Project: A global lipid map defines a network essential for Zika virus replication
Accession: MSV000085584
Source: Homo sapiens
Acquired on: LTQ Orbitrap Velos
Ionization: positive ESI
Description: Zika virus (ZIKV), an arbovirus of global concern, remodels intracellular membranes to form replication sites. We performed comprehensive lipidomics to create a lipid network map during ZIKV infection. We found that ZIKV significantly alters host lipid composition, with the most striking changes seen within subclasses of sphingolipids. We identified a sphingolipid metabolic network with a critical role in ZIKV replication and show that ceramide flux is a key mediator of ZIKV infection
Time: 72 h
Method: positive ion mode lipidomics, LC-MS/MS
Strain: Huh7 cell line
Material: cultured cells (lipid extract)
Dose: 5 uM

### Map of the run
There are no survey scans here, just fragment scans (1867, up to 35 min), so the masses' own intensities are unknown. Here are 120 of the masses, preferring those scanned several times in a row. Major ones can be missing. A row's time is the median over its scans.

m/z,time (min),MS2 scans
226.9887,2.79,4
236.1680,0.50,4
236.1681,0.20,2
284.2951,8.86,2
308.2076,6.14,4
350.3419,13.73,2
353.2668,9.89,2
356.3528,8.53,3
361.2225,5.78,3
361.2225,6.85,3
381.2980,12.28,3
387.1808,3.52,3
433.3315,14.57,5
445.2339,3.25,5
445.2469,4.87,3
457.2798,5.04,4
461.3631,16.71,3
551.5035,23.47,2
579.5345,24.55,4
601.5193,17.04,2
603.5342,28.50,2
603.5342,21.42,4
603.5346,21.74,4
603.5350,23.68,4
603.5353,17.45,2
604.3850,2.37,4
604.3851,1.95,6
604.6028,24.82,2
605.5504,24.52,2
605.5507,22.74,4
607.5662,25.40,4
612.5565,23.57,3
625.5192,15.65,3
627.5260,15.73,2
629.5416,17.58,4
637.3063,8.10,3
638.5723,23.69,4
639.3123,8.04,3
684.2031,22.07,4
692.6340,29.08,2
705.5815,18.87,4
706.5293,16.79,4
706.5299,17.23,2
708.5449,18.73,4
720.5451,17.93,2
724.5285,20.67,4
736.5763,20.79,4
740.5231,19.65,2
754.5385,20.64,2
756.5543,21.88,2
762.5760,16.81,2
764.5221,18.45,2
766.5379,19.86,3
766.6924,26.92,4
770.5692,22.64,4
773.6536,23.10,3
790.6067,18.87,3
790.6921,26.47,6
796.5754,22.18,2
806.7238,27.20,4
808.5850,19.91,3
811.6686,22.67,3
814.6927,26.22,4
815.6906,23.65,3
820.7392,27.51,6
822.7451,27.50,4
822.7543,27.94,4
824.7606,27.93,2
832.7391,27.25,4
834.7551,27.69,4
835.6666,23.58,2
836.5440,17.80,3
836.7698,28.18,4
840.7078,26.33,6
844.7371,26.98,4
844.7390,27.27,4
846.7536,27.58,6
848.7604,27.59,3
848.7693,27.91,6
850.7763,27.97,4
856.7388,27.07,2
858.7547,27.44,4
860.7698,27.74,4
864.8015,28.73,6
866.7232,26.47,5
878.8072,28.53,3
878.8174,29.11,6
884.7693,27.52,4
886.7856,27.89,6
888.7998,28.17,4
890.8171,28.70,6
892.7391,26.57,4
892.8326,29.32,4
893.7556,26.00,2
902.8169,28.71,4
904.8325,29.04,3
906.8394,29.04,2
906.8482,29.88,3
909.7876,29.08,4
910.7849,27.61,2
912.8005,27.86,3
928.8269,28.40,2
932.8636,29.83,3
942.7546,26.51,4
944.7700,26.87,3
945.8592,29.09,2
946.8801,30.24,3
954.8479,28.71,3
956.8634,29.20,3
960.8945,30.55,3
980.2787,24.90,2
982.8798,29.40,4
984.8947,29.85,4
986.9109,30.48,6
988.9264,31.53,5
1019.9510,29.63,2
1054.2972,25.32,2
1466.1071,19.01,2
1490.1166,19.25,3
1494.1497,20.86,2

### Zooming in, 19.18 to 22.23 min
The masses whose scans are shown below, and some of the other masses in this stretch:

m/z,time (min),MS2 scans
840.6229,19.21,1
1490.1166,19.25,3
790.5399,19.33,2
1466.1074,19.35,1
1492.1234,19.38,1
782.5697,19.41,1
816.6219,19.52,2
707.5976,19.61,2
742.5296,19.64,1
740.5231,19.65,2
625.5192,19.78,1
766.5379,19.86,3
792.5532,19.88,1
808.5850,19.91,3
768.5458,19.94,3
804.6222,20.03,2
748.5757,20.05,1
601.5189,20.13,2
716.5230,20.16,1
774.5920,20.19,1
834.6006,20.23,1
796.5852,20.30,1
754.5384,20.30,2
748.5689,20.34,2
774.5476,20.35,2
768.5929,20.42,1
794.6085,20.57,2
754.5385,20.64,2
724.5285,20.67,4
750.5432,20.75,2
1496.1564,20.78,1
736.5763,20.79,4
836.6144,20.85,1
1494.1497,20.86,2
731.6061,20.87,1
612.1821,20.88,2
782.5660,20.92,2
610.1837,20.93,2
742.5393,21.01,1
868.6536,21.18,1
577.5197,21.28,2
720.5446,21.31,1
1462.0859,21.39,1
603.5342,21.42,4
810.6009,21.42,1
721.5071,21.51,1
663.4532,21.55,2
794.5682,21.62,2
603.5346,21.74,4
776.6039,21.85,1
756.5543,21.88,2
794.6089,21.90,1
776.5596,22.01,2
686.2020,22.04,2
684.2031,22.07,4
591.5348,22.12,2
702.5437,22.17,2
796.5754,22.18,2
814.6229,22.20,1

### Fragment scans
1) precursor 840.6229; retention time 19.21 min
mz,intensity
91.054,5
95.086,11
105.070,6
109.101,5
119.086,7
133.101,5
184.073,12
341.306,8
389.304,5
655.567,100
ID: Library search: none. No formula scored well. Low-mass fragments fit 133.101 C10H13+, 119.086 C9H11+, 105.070 C8H9+, 95.086 C7H11+.

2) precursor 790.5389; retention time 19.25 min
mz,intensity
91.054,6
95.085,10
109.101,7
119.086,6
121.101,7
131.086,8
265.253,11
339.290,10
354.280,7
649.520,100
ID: Fragments are those of a phosphatidylethanolamine. Mass fits PE 40:7, C45H76NO8P, as [M+H]+.
Peak assignments: 91.054: C7H7+; 95.085: C7H11+; 109.101: C8H13+; 119.086: C9H11+; 121.101: C9H13+; 131.086: C10H11+; 265.253: C18H33O+; 339.290: C21H39O3+; 354.280: C24H36NO+; 649.520: C43H69O4+

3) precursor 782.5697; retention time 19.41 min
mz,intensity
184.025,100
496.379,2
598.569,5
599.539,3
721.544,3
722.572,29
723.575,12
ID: Probably PC 36:4, C44H80NO8P, as [M+H]+. Estimated probability 0.81.
Peak assignments: 184.025: C7H6NO5+

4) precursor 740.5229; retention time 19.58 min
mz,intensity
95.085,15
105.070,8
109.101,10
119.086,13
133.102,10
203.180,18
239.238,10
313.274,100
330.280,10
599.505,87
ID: Ion formula C41H75NO8P+; adduct and structure open. Estimated probability 1.00. Class: Glycerophospholipids.
Peak assignments: 95.085: C7H11+; 105.070: C8H9+; 109.101: C8H13+; 119.086: C9H11+; 133.102: C10H13+; 203.180: C15H23+; 239.238: C16H31O+; 313.274: C19H37O3+; 330.280: C22H36NO+; 599.505: C39H67O4+

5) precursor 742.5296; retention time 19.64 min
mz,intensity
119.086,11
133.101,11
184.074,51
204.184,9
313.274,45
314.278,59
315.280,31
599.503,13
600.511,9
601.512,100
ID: Tentative composition C41H75NO8P+. The selected precursor is its M+2 isotope peak. Estimated probability 0.84.

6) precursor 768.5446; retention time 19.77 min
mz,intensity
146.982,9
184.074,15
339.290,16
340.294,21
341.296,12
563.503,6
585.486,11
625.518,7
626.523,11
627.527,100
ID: Tentative composition C43H77NO8P+. The selected precursor is its M+2 isotope peak. Estimated probability 0.70.

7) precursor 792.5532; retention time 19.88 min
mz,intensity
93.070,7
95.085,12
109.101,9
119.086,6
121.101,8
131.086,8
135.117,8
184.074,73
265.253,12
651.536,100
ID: Ion formula C45H79NO8P+; adduct and structure open. Estimated probability 1.00. Class: Glycerophospholipids.
Peak assignments: 93.070: C7H9+; 95.085: C7H11+; 109.101: C8H13+; 119.086: C9H11+; 121.101: C9H13+; 131.086: C10H11+; 135.117: C10H15+; 184.074: C5H15NO4P+; 265.253: C18H33O+; 651.536: C43H71O4+

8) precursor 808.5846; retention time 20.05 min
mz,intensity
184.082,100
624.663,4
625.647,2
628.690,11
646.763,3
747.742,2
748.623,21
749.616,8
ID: Tentative composition C46H83NO8P+. This scan alone may not settle the call.

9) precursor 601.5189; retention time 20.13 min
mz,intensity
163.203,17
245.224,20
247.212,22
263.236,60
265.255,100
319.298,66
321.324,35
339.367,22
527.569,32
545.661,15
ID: Tentative composition C39H69O4+.

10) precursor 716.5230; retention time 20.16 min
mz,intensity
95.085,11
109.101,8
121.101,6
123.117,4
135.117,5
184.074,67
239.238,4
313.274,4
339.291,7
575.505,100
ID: Ion formula C39H75NO8P+; adduct and structure open. Estimated probability 1.00. Class: Glycerophospholipids.
Peak assignments: 95.085: C7H11+; 109.101: C8H13+; 121.101: C9H13+; 123.117: C9H15+; 135.117: C10H15+; 184.074: C5H15NO4P+; 239.238: C16H31O+; 313.274: C19H37O3+; 339.291: C21H39O3+; 575.505: C37H67O4+

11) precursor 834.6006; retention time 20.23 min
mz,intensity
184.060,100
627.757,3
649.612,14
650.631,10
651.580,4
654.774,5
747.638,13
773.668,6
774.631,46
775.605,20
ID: Tentatively the lipid PC 40:6 (C48H84NO8P, [M+H]+). This scan alone may not settle the call. Estimated probability 0.68.
Peak assignments: 184.060: C8H10NO4+; 649.612: C42H81O4+

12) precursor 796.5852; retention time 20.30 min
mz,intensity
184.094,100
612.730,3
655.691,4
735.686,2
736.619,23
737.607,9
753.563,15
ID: Tentative composition C45H83NO8P+. This scan alone may not settle the call.

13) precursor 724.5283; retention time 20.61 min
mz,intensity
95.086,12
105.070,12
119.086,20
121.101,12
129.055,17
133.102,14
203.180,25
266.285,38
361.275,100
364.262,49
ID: Ion formula C41H75NO7P+; adduct and structure open. Estimated probability 1.00. Class: Glycerophospholipids.
Peak assignments: 95.086: C7H11+; 105.070: C8H9+; 119.086: C9H11+; 121.101: C9H13+; 129.055: C6H9O3+; 133.102: C10H13+; 203.180: C15H23+; 266.285: C18H36N+; 361.275: C23H37O3+; 364.262: C18H39NO4P+

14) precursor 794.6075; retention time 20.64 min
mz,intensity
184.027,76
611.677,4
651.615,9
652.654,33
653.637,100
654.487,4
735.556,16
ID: Tentative composition C46H85NO7P+. This scan alone may not settle the call.

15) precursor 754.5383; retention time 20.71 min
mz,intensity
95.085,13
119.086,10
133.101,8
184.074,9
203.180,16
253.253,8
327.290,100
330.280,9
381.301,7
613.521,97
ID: Ion formula C42H77NO8P+; adduct and structure open. Estimated probability 1.00. Class: Glycerophospholipids.
Peak assignments: 95.085: C7H11+; 119.086: C9H11+; 133.101: C10H13+; 184.074: C5H15NO4P+; 203.180: C15H23+; 253.253: C17H33O+; 327.290: C20H39O3+; 330.280: C22H36NO+; 381.301: C23H41O4+; 613.521: C40H69O4+

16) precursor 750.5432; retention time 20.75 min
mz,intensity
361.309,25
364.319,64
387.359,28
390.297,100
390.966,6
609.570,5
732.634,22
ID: Ion formula C43H77NO7P+; adduct and structure open. This scan alone may not settle the call.

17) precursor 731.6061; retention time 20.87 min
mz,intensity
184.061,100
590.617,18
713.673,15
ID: Ion formula C41H84N2O6P+; adduct and structure open.

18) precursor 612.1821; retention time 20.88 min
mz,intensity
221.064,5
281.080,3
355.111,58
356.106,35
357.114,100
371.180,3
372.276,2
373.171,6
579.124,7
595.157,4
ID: Reads as siloxane background ion. This scan alone may not settle the call. Estimated probability 0.93.

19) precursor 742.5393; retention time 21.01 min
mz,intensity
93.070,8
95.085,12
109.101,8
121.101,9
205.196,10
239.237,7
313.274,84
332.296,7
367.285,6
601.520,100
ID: [M+H]+ of PE 36:3, C41H76NO8P (rule-based lipid annotation). Only the total of carbons and double bonds is known.
Peak assignments: 93.070: C7H9+; 95.085: C7H11+; 109.101: C8H13+; 121.101: C9H13+; 205.196: C15H25+; 239.237: C16H31O+; 313.274: C19H37O3+; 332.296: C22H38NO+; 367.285: C22H39O4+; 601.520: C39H69O4+

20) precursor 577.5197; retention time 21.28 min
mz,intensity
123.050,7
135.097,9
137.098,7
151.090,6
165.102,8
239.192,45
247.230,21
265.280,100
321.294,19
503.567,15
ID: Ion formula C37H69O4+; adduct and structure open. This scan alone may not settle the call. Some main peaks are unassigned, so the spectrum may be mixed.

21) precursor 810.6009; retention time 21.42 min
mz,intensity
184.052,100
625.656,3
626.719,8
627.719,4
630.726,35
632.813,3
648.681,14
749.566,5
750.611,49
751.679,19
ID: Probably PC 38:4, C46H84NO8P, as [M+H]+.

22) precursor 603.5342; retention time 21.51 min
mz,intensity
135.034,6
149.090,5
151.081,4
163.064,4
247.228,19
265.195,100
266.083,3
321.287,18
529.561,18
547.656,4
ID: Tentative composition C39H71O4+.
Peak assignments: 247.228: C14H31O3+; 265.195: C20H25+

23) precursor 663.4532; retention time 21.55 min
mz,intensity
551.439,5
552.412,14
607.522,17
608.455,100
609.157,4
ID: Ion formula C42H64O4P+; adduct and structure open. This scan alone may not settle the call. Some main peaks are unassigned, so the spectrum may be mixed.

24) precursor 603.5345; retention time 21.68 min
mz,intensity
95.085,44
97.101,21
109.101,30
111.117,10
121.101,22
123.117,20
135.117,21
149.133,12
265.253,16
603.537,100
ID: C39H71O4+; most likely C39H72O5 as [M+H-H2O]+. No structure assigned. Estimated probability 0.91. Class: Glycerolipids.
Peak assignments: 95.085: C7H11+; 97.101: C7H13+; 109.101: C8H13+; 111.117: C8H15+; 121.101: C9H13+; 123.117: C9H15+; 135.117: C10H15+; 149.133: C11H17+; 265.253: C18H33O+; 603.537: C39H71O4+ (precursor)

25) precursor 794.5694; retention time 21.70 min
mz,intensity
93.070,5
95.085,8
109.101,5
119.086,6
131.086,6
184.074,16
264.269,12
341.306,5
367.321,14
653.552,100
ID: Ion formula C45H81NO8P+; adduct and structure open. Estimated probability 1.00. Class: Glycerophospholipids.
Peak assignments: 93.070: C7H9+; 95.085: C7H11+; 109.101: C8H13+; 119.086: C9H11+; 131.086: C10H11+; 184.074: C5H15NO4P+; 264.269: C18H34N+; 341.306: C21H41O3+; 367.321: C23H43O3+; 653.552: C43H73O4+

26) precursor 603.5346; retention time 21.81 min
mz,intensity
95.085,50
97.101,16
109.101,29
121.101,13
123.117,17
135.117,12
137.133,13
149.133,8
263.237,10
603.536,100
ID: C39H71O4+; most likely C39H72O5 as [M+H-H2O]+. No structure assigned. Estimated probability 0.92. Class: Glycerolipids.
Peak assignments: 95.085: C7H11+; 97.101: C7H13+; 109.101: C8H13+; 121.101: C9H13+; 123.117: C9H15+; 135.117: C10H15+; 137.133: C10H17+; 149.133: C11H17+; 263.237: C18H31O+; 603.536: C39H71O4+ (precursor)

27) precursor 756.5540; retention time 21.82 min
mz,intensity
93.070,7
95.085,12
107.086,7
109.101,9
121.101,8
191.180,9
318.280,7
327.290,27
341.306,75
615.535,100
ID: Level 3: PE 37:3 | C42H78NO8P | [M+H]+. Only the total of carbons and double bonds is known.
Peak assignments: 93.070: C7H9+; 95.085: C7H11+; 107.086: C8H11+; 109.101: C8H13+; 121.101: C9H13+; 191.180: C14H23+; 318.280: C21H36NO+; 327.290: C20H39O3+; 341.306: C21H41O3+; 615.535: C40H71O4+

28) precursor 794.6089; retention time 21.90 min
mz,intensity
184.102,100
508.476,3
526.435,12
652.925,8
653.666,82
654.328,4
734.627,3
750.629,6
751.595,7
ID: Tentative composition C46H85NO7P+. Estimated probability 0.83. Class: Glycerophospholipids. This scan alone may not settle the call.

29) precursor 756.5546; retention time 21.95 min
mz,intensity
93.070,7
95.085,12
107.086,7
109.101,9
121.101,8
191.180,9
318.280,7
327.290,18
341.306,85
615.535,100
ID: Fragments are those of a phosphatidylethanolamine. Mass fits PE 37:3, C42H78NO8P, as [M+H]+.
Peak assignments: 93.070: C7H9+; 95.085: C7H11+; 107.086: C8H11+; 109.101: C8H13+; 121.101: C9H13+; 191.180: C14H23+; 318.280: C21H36NO+; 327.290: C20H39O3+; 341.306: C21H41O3+; 615.535: C40H71O4+

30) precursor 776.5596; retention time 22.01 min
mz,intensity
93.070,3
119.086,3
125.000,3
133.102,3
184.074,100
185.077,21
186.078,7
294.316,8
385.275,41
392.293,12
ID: Ion formula C45H79NO7P+; adduct and structure open. Estimated probability 0.99. Class: Glycerophospholipids.
Peak assignments: 184.074: C5H15NO4P+; 294.316: C20H40N+; 385.275: C25H37O3+; 392.293: C20H43NO4P+

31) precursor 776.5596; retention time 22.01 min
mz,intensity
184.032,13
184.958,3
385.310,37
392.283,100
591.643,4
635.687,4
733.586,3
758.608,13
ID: Ion formula C45H79NO7P+; adduct and structure open. This scan alone may not settle the call.

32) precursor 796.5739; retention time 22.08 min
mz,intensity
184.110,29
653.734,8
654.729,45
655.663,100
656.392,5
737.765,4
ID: Tentative composition C45H81NO8P+. The selected precursor is its M+2 isotope peak.

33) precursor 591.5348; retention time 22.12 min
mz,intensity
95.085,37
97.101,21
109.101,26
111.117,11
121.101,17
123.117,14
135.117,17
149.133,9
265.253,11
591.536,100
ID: Ion formula C38H71O4+; adduct and structure open. Estimated probability 1.00. Class: Glycerolipids.
Peak assignments: 95.085: C7H11+; 97.101: C7H13+; 109.101: C8H13+; 111.117: C8H15+; 121.101: C9H13+; 123.117: C9H15+; 135.117: C10H15+; 149.133: C11H17+; 265.253: C18H33O+; 591.536: C38H71O4+ (precursor)

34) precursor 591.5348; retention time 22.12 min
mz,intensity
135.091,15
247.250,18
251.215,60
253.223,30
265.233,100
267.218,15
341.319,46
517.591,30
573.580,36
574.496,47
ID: Tentative composition C38H71O4+. Some main peaks are unassigned, so the spectrum may be mixed.

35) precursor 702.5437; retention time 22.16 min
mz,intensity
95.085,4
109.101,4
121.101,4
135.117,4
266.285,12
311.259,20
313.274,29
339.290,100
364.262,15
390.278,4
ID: C39H77NO7P+; most likely C39H76NO7P as [M+H]+. No structure assigned. Estimated probability 0.99. Class: Glycerophospholipids.
Peak assignments: 95.085: C7H11+; 121.101: C9H13+; 266.285: C18H36N+; 311.259: C19H35O3+; 313.274: C19H37O3+; 339.290: C21H39O3+; 364.262: C18H39NO4P+; 390.278: C20H41NO4P+

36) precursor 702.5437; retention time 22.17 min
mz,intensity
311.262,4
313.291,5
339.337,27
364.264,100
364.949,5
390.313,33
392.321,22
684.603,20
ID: C39H77NO7P+; most likely C39H76NO7P as [M+H]+. No structure assigned. Estimated probability 0.81. Class: Glycerophospholipids.
Peak assignments: 313.291: C23H37+; 364.264: C25H34NO+; 390.313: C21H45NO3P+

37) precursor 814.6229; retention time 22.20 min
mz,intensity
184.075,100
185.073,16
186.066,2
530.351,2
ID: Tentative composition C46H87NO8P+. The selected precursor is its M+2 isotope peak.

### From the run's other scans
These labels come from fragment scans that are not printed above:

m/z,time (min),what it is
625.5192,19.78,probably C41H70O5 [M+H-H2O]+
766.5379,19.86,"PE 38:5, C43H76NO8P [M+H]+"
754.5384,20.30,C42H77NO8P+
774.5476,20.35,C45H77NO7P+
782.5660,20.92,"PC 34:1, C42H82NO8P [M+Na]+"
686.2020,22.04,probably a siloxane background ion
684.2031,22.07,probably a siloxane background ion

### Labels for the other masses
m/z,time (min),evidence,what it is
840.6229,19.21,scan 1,unknown
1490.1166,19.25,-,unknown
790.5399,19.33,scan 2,"PE 40:7, C45H76NO8P [M+H]+"
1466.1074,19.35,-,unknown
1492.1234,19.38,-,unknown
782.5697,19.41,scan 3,"likely PC 36:4, C44H80NO8P [M+H]+"
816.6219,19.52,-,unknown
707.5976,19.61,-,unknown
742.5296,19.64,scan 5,perhaps an isotope peak of C41H75NO8P+
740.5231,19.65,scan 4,C41H75NO8P+
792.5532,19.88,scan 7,C45H79NO8P+
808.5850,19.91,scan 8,tentatively C46H83NO8P+
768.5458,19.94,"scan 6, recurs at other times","perhaps an isotope peak of C43H77NO8P+ (perhaps background, or a peak's tail)"
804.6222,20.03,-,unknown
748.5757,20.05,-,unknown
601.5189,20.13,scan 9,tentatively C39H69O4+
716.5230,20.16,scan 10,C39H75NO8P+
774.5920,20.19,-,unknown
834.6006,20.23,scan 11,"tentatively PC 40:6, C48H84NO8P [M+H]+"
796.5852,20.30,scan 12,tentatively C45H83NO8P+
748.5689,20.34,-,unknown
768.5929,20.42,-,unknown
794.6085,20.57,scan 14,tentatively C46H85NO7P+
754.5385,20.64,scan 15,C42H77NO8P+
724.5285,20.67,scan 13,C41H75NO7P+
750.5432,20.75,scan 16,probably C43H77NO7P+
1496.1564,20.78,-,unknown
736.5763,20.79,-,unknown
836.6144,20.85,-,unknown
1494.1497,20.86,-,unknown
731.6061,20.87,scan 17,probably C41H84N2O6P+
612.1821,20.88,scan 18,probably a siloxane background ion
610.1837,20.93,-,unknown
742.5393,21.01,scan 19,"PE 36:3, C41H76NO8P [M+H]+"
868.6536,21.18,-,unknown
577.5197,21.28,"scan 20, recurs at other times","probably C37H69O4+ (the spectrum may be mixed) (perhaps background, or a peak's tail)"
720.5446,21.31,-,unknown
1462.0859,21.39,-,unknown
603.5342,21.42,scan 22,tentatively C39H71O4+
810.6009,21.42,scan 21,"likely PC 38:4, C46H84NO8P [M+H]+"
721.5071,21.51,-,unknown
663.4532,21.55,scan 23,probably C42H64O4P+ (the spectrum may be mixed)
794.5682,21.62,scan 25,C45H81NO8P+
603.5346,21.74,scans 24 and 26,probably C39H72O5 [M+H-H2O]+
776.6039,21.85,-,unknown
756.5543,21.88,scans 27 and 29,"PE 37:3, C42H78NO8P [M+H]+"
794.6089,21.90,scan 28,tentatively C46H85NO7P+
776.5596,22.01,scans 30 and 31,C45H79NO7P+
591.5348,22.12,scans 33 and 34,C38H71O4+
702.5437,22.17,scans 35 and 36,probably C39H76NO7P [M+H]+
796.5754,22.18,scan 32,perhaps an isotope peak of C45H81NO8P+
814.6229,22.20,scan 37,perhaps an isotope peak of C46H87NO8P+